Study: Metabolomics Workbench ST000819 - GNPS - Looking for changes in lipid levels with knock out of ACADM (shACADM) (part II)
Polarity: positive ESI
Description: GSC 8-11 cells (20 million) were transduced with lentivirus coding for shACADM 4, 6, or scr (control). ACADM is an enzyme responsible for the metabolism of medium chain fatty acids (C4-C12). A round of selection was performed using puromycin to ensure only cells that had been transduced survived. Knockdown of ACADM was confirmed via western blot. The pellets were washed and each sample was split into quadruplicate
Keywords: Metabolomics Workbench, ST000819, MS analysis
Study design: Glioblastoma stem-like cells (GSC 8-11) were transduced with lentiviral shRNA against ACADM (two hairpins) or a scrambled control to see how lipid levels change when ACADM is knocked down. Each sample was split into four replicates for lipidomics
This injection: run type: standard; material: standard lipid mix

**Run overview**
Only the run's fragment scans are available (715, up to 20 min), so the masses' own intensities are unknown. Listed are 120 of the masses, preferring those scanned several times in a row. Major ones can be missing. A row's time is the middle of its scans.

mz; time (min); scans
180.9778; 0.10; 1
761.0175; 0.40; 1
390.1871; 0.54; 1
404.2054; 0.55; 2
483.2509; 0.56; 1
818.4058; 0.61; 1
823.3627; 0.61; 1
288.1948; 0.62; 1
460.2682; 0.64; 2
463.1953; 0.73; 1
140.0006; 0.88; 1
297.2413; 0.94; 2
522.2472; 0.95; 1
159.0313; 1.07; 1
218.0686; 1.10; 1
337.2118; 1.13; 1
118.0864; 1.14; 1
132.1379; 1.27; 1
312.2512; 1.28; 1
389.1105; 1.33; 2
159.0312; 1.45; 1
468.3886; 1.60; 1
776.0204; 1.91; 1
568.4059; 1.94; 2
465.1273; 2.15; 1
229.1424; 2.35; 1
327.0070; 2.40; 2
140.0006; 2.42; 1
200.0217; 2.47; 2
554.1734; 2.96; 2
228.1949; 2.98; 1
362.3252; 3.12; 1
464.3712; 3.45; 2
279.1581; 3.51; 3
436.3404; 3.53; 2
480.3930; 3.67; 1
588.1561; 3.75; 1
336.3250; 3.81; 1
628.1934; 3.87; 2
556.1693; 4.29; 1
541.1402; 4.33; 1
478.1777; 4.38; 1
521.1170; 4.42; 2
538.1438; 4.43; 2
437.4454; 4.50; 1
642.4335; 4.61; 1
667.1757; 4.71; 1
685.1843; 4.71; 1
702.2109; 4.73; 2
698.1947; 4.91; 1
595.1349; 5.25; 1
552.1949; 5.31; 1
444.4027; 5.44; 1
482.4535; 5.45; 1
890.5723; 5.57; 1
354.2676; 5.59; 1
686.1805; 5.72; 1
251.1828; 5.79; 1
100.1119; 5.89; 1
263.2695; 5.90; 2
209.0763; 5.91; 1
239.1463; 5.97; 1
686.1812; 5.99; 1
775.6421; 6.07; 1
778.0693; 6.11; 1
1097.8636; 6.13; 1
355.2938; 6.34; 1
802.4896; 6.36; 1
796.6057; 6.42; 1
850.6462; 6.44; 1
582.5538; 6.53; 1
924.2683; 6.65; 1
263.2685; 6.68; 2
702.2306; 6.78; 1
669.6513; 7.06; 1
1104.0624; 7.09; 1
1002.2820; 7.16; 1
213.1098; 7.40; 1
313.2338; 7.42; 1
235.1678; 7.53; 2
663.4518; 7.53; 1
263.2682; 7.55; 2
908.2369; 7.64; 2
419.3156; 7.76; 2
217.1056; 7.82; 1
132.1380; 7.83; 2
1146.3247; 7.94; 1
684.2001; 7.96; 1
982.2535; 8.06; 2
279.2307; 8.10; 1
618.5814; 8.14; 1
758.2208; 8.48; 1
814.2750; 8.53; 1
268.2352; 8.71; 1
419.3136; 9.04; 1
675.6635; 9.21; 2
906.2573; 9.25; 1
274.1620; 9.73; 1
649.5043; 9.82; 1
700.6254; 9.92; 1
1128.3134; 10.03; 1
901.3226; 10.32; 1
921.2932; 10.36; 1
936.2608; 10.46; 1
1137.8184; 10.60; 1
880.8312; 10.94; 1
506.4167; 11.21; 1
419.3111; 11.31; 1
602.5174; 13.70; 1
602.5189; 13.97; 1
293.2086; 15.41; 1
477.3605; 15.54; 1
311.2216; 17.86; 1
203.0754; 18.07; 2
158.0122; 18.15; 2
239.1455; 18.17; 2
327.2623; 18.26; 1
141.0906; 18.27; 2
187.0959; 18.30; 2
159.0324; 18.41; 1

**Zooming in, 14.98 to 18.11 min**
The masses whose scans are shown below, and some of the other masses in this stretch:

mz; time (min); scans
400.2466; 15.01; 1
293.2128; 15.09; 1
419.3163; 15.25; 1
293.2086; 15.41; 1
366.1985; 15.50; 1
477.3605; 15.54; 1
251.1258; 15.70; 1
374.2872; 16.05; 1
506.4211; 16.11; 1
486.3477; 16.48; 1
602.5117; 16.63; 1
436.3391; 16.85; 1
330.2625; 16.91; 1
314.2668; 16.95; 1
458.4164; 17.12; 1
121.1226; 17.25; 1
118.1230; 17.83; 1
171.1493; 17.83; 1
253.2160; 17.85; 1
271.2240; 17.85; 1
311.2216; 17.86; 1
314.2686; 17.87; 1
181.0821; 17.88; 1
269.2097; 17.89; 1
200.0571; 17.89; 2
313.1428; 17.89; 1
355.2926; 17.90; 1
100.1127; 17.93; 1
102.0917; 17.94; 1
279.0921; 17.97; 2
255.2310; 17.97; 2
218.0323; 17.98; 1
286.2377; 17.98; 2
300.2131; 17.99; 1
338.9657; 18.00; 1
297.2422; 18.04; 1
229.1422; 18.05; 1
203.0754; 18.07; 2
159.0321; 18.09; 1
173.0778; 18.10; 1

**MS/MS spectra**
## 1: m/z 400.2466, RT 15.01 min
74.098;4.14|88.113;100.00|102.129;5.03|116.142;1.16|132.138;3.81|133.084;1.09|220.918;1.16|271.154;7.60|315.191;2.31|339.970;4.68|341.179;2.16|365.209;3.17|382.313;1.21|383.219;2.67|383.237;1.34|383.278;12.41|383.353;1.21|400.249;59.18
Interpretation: Fragments with one fitting formula: 102.129 C6H16N+, 88.113 C5H14N+.

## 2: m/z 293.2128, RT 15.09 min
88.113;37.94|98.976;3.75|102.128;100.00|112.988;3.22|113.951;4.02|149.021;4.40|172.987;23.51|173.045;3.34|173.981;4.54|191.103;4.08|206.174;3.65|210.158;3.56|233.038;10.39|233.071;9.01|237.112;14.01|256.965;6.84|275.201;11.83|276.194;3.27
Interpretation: Neutral losses: H2O to 275.201. Fragments with one fitting formula: 102.128 C6H16N+, 88.113 C5H14N+.

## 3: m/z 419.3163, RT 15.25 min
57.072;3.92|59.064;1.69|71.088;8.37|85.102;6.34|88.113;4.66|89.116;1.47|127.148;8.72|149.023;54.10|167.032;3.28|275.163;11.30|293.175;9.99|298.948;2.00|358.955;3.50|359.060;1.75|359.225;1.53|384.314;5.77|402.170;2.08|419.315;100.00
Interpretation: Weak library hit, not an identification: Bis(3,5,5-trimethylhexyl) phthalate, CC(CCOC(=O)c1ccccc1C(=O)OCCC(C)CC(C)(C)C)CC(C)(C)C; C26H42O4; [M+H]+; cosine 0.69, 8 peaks. Candidate ion formulas, none certain: C26H43O4+, score 0.51. Top candidate: [M+H]+ of C26H42O4. Under C26H43O4+: peaks explained: 293.175 C17H25O4+, 275.163 C17H23O3+, 167.032 C8H7O4+, 149.023 C8H5O3+, 127.148 C9H19+, 85.102 C6H13+.

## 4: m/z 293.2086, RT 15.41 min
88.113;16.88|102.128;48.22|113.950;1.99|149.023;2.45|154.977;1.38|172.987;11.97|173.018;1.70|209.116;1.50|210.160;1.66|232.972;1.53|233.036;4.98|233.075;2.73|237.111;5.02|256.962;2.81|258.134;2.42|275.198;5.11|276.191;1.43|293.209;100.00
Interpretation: Best ion formula, uncertain: C16H30NaO3+. Another ion of the same compound would help confirm this.

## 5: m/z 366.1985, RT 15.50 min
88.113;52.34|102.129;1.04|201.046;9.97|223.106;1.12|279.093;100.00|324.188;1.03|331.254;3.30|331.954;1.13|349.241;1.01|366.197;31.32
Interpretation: Candidate ion formulas, none certain: C22H28N3S+, score 0.71. Top candidate: [M+H]+ of C22H27N3S. Under C22H28N3S+: fragment formulas: 279.093 C17H15N2S+, 201.046 C11H9N2S+, 88.113 C5H14N+.

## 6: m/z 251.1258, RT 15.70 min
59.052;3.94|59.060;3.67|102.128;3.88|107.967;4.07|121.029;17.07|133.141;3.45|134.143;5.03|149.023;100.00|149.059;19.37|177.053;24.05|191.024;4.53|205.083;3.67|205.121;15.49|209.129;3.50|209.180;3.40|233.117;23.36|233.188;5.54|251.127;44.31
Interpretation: Best ion formula, uncertain: C14H19O4+. The call may need more than this one scan.
Peak formulas, by exact mass:
  m/z 251.127 C14H19O4+ precursor
  m/z 233.117 C14H17O3+ (loss of H2O)
  m/z 205.121 C13H17O2+ (loss of CH2O2)
  m/z 177.053 C10H9O3+ (loss of C4H10O)
  m/z 149.059 C9H9O2+
  m/z 149.023 C8H5O3+
  m/z 121.029 C7H5O2+

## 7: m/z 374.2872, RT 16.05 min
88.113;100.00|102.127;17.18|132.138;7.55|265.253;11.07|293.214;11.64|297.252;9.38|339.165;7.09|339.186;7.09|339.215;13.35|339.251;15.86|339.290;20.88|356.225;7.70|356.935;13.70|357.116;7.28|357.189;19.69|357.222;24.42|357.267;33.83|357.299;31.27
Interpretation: Neutral losses: H2O + NH3 to 339.251. Fragments with one fitting formula: 132.138 C7H18NO+, 102.127 C6H16N+.

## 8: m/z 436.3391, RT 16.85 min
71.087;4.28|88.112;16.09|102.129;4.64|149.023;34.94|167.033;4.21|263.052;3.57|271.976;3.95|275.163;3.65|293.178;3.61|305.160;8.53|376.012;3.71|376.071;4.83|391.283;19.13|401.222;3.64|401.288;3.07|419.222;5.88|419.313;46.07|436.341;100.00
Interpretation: Best ion formula, uncertain: C26H46NO4+. Another ion of the same compound would help confirm this.
Peak formulas, by exact mass:
  m/z 436.341 C26H46NO4+ precursor
  m/z 419.313 C26H43O4+ (loss of NH3)
  m/z 391.283 C24H39O4+ (loss of C2H7N)
  m/z 167.033 C8H7O4+
  m/z 149.023 C8H5O3+

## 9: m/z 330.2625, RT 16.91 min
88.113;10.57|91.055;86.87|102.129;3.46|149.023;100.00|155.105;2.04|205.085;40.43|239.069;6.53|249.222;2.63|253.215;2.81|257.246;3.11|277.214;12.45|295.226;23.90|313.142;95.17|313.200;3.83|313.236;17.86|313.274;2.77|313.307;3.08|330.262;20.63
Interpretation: Best ion formula, uncertain: C18H36NO4+. A better scan would help confirm this.

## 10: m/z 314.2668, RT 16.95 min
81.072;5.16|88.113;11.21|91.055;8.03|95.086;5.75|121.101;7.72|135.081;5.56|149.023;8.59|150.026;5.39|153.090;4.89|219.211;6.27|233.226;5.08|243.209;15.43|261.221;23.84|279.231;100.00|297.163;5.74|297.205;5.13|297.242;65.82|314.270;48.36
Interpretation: Likely formula C18H32O3 ([M+NH4]+, ion C18H36NO3+).
Peak formulas, by exact mass:
  m/z 314.270 C18H36NO3+ precursor
  m/z 297.242 C18H33O3+ (loss of NH3)
  m/z 279.231 C18H31O2+ (loss of H2O + NH3)
  m/z 261.221 C18H29O+ (loss of 2 H2O + NH3)
  m/z 243.209 C18H27+
  m/z 233.226 C17H29+
  m/z 219.211 C16H27+
  m/z 153.090 C9H13O2+
  m/z 135.081 C9H11O+
  m/z 121.101 C9H13+
  m/z 95.086 C7H11+
  m/z 91.055 C7H7+

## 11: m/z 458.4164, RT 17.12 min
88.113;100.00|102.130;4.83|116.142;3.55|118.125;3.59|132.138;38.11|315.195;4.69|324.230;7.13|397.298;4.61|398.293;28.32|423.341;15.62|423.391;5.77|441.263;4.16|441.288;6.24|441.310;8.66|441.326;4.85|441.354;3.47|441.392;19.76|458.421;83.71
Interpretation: Candidate ion formulas, none certain: C27H56NO4+, score 0.47. Neutral losses: NH3 to 441.392. Fragments with one fitting formula: 132.138 C7H18NO+, 88.113 C5H14N+.

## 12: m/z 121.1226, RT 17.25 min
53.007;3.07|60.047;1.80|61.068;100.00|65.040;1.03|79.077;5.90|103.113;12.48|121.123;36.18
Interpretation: Best ion formula, uncertain: C6H17O2+. Some main peaks are unassigned, so the spectrum may be mixed.

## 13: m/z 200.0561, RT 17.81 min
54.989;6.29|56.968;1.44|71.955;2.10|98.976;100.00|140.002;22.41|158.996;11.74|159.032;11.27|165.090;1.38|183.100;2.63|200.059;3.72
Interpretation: Probably not a sample metabolite as such: calcium adduct ion, CaC5H15NO3Na+.

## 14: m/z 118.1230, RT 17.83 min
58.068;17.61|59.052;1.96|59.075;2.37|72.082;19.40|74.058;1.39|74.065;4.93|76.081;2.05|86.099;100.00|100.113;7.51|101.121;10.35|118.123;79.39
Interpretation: Neutral losses: C2H6O to 72.082. Fragments with one fitting formula: 100.113 C6H14N+.

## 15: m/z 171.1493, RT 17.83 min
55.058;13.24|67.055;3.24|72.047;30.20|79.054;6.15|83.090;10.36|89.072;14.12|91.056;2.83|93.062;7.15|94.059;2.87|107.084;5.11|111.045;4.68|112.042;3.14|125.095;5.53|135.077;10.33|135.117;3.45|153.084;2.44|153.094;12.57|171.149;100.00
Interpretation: Best ion formula, uncertain: C9H19N2O+.

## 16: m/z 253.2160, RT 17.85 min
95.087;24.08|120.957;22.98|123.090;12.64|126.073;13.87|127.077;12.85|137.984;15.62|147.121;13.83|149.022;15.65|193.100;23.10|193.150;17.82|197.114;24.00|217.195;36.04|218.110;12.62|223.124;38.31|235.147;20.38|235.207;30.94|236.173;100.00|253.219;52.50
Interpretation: Best ion formula, uncertain: C16H29O2+.

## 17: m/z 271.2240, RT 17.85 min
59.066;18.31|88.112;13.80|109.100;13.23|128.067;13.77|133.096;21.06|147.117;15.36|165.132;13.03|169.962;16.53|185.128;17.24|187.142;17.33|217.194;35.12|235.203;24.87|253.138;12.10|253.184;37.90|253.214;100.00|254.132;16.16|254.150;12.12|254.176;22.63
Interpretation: Neutral losses: H2O to 253.214, 2 H2O to 235.203, 3 H2O to 217.194.

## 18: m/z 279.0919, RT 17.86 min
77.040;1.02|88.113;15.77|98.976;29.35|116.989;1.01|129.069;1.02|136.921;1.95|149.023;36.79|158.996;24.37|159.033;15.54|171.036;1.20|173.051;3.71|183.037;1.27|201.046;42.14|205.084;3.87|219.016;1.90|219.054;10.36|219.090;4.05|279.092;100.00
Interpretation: [M+H]+ of C18H15OP: Triphenylphosphine oxide, O=P(c1ccccc1)(c1ccccc1)c1ccccc1, or an isomer much like it.

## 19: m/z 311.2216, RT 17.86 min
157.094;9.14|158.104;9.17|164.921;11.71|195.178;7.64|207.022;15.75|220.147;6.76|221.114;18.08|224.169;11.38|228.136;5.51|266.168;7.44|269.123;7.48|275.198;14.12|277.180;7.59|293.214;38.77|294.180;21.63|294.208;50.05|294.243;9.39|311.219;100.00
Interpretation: Best ion formula, uncertain: C18H31O4+.

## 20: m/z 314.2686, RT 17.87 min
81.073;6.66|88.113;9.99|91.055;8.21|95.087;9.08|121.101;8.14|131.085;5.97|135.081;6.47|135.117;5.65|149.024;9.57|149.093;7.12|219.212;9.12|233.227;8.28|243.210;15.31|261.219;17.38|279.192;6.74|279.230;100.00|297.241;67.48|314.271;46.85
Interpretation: Likely formula C18H32O3 ([M+NH4]+, ion C18H36NO3+).
Peak formulas, by exact mass:
  m/z 314.271 C18H36NO3+ precursor
  m/z 297.241 C18H33O3+ (loss of NH3)
  m/z 279.230 C18H31O2+ (loss of H2O + NH3)
  m/z 261.219 C18H29O+ (loss of 2 H2O + NH3)
  m/z 243.210 C18H27+
  m/z 233.227 C17H29+
  m/z 219.212 C16H27+
  m/z 135.117 C10H15+
  m/z 135.081 C9H11O+
  m/z 131.085 C10H11+
  m/z 121.101 C9H13+
  m/z 95.087 C7H11+
  m/z 91.055 C7H7+

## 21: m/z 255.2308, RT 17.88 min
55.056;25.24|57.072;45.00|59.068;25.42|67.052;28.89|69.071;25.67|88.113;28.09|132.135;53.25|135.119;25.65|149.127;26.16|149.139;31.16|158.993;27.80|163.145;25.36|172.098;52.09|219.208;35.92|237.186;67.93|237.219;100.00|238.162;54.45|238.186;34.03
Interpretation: Composition C16H31O2+; not identified further.

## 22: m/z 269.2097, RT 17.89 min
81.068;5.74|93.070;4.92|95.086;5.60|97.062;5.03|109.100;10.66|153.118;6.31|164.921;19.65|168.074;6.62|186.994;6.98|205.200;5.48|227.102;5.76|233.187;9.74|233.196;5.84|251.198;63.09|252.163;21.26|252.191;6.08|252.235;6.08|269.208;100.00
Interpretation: Composition C16H29O3+; not identified further.
Peak formulas, by exact mass:
  m/z 269.208 C16H29O3+ precursor
  m/z 251.198 C16H27O2+ (loss of H2O)
  m/z 109.100 C8H13+
  m/z 95.086 C7H11+
  m/z 93.070 C7H9+

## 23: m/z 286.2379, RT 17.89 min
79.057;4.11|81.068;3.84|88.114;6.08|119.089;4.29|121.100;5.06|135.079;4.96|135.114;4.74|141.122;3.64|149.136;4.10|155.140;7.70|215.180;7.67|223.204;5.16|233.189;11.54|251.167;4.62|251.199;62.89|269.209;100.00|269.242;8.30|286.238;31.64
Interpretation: Best ion formula, uncertain: C16H32NO3+.
Peak formulas, by exact mass:
  m/z 286.238 C16H32NO3+ precursor
  m/z 269.209 C16H29O3+ (loss of NH3)
  m/z 251.199 C16H27O2+ (loss of H2O + NH3)
  m/z 233.189 C16H25O+ (loss of 2 H2O + NH3)
  m/z 223.204 C15H27O+ (loss of CH5NO2)
  m/z 215.180 C16H23+
  m/z 135.079 C9H11O+
  m/z 121.100 C9H13+

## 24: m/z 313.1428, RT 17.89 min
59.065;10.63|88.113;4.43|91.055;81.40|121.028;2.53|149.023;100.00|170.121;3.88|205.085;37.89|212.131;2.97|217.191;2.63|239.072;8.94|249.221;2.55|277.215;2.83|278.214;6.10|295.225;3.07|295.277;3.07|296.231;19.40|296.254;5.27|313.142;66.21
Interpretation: Candidate ion formulas, none certain: C19H21O4+, score 0.92. Top candidate: [M+H]+ of C19H20O4. Under C19H21O4+: assigned ions: 205.085 C12H13O3+, 149.023 C8H5O3+, 91.055 C7H7+.

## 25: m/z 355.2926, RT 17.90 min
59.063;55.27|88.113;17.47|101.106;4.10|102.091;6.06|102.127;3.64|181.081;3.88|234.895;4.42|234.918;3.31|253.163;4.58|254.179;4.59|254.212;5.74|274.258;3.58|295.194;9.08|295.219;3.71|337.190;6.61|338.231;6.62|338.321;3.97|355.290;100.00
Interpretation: Fragments with one fitting formula: 102.127 C6H16N+, 101.106 C5H13N2+, 88.113 C5H14N+.

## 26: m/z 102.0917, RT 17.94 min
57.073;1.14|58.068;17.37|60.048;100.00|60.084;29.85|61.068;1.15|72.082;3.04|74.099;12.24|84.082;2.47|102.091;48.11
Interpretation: Best ion formula, uncertain: C5H12NO+.

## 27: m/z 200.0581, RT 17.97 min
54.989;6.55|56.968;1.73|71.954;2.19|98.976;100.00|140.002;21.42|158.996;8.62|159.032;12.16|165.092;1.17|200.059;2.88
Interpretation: Probably not a sample metabolite as such: calcium adduct ion, CaC7H14NO3+.

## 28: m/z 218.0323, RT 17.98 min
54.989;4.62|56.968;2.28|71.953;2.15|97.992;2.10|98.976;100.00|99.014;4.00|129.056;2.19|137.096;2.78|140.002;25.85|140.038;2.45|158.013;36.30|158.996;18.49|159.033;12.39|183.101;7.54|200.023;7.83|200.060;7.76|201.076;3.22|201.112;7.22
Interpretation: Probably not a sample metabolite as such: calcium adduct ion, CaC6H12NO5+.

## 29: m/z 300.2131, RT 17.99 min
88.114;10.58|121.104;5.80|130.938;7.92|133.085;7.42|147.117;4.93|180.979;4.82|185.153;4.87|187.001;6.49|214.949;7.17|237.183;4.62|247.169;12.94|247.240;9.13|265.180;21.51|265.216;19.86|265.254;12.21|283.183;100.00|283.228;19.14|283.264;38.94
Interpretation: Best ion formula, uncertain: C16H30NO4+.

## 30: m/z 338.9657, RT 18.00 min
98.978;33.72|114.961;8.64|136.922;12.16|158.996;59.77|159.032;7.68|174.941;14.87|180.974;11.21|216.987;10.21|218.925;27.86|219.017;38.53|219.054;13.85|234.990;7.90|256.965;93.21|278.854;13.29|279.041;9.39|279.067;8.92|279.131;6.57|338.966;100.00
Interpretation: Reads as inorganic or metal-containing ion.

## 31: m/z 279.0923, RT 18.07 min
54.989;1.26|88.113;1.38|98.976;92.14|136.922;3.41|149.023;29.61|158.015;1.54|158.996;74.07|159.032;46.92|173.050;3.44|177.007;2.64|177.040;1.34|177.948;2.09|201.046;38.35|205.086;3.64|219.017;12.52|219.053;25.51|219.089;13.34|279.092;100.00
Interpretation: Composition C18H16OP+; not identified further. Some main peaks are unassigned, so the spectrum may be mixed.

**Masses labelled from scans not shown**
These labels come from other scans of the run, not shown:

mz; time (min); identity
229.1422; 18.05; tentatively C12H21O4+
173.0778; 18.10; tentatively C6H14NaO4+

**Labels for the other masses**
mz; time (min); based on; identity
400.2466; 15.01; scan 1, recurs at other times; unknown (perhaps background, or a peak's tail)
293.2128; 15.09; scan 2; unknown
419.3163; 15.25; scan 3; unknown
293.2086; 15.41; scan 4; tentatively C16H30NaO3+
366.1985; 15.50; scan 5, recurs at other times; unknown (perhaps background, or a peak's tail)
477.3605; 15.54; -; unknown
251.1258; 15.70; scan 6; tentatively C14H19O4+
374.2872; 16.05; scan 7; unknown
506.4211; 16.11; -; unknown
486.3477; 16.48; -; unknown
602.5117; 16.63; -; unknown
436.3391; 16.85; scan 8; tentatively C26H46NO4+
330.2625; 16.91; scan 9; tentatively C18H36NO4+
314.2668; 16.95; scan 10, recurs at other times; probably C18H32O3 [M+NH4]+ (perhaps background, or a peak's tail)
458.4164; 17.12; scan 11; unknown
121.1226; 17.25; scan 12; tentatively C6H17O2+ (the spectrum may be mixed)
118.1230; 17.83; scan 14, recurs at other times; unknown (perhaps background, or a peak's tail)
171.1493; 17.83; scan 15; tentatively C9H19N2O+
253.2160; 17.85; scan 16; tentatively C16H29O2+
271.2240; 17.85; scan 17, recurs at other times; unknown (perhaps background, or a peak's tail)
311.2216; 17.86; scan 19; tentatively C18H31O4+
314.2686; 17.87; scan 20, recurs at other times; probably C18H32O3 [M+NH4]+ (perhaps background, or a peak's tail)
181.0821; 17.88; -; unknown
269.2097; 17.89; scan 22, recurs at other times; C16H29O3+ (perhaps background, or a peak's tail)
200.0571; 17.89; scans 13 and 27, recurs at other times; probably a calcium adduct ion (perhaps background, or a peak's tail)
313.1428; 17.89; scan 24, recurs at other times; unknown (perhaps background, or a peak's tail)
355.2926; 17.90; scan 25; unknown
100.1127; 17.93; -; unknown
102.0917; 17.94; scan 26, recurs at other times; tentatively C5H12NO+ (perhaps background, or a peak's tail)
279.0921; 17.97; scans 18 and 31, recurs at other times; likely Triphenylphosphine oxide or an isomer, C18H15OP [M+H]+, usually a lab contaminant (perhaps background, or a peak's tail)
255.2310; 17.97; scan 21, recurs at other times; probably C16H31O2+ (perhaps background, or a peak's tail)
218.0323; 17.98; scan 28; probably a calcium adduct ion
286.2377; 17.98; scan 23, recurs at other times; tentatively C16H32NO3+ (perhaps background, or a peak's tail)
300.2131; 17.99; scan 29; tentatively C16H30NO4+
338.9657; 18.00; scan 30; probably an inorganic or metal-containing ion
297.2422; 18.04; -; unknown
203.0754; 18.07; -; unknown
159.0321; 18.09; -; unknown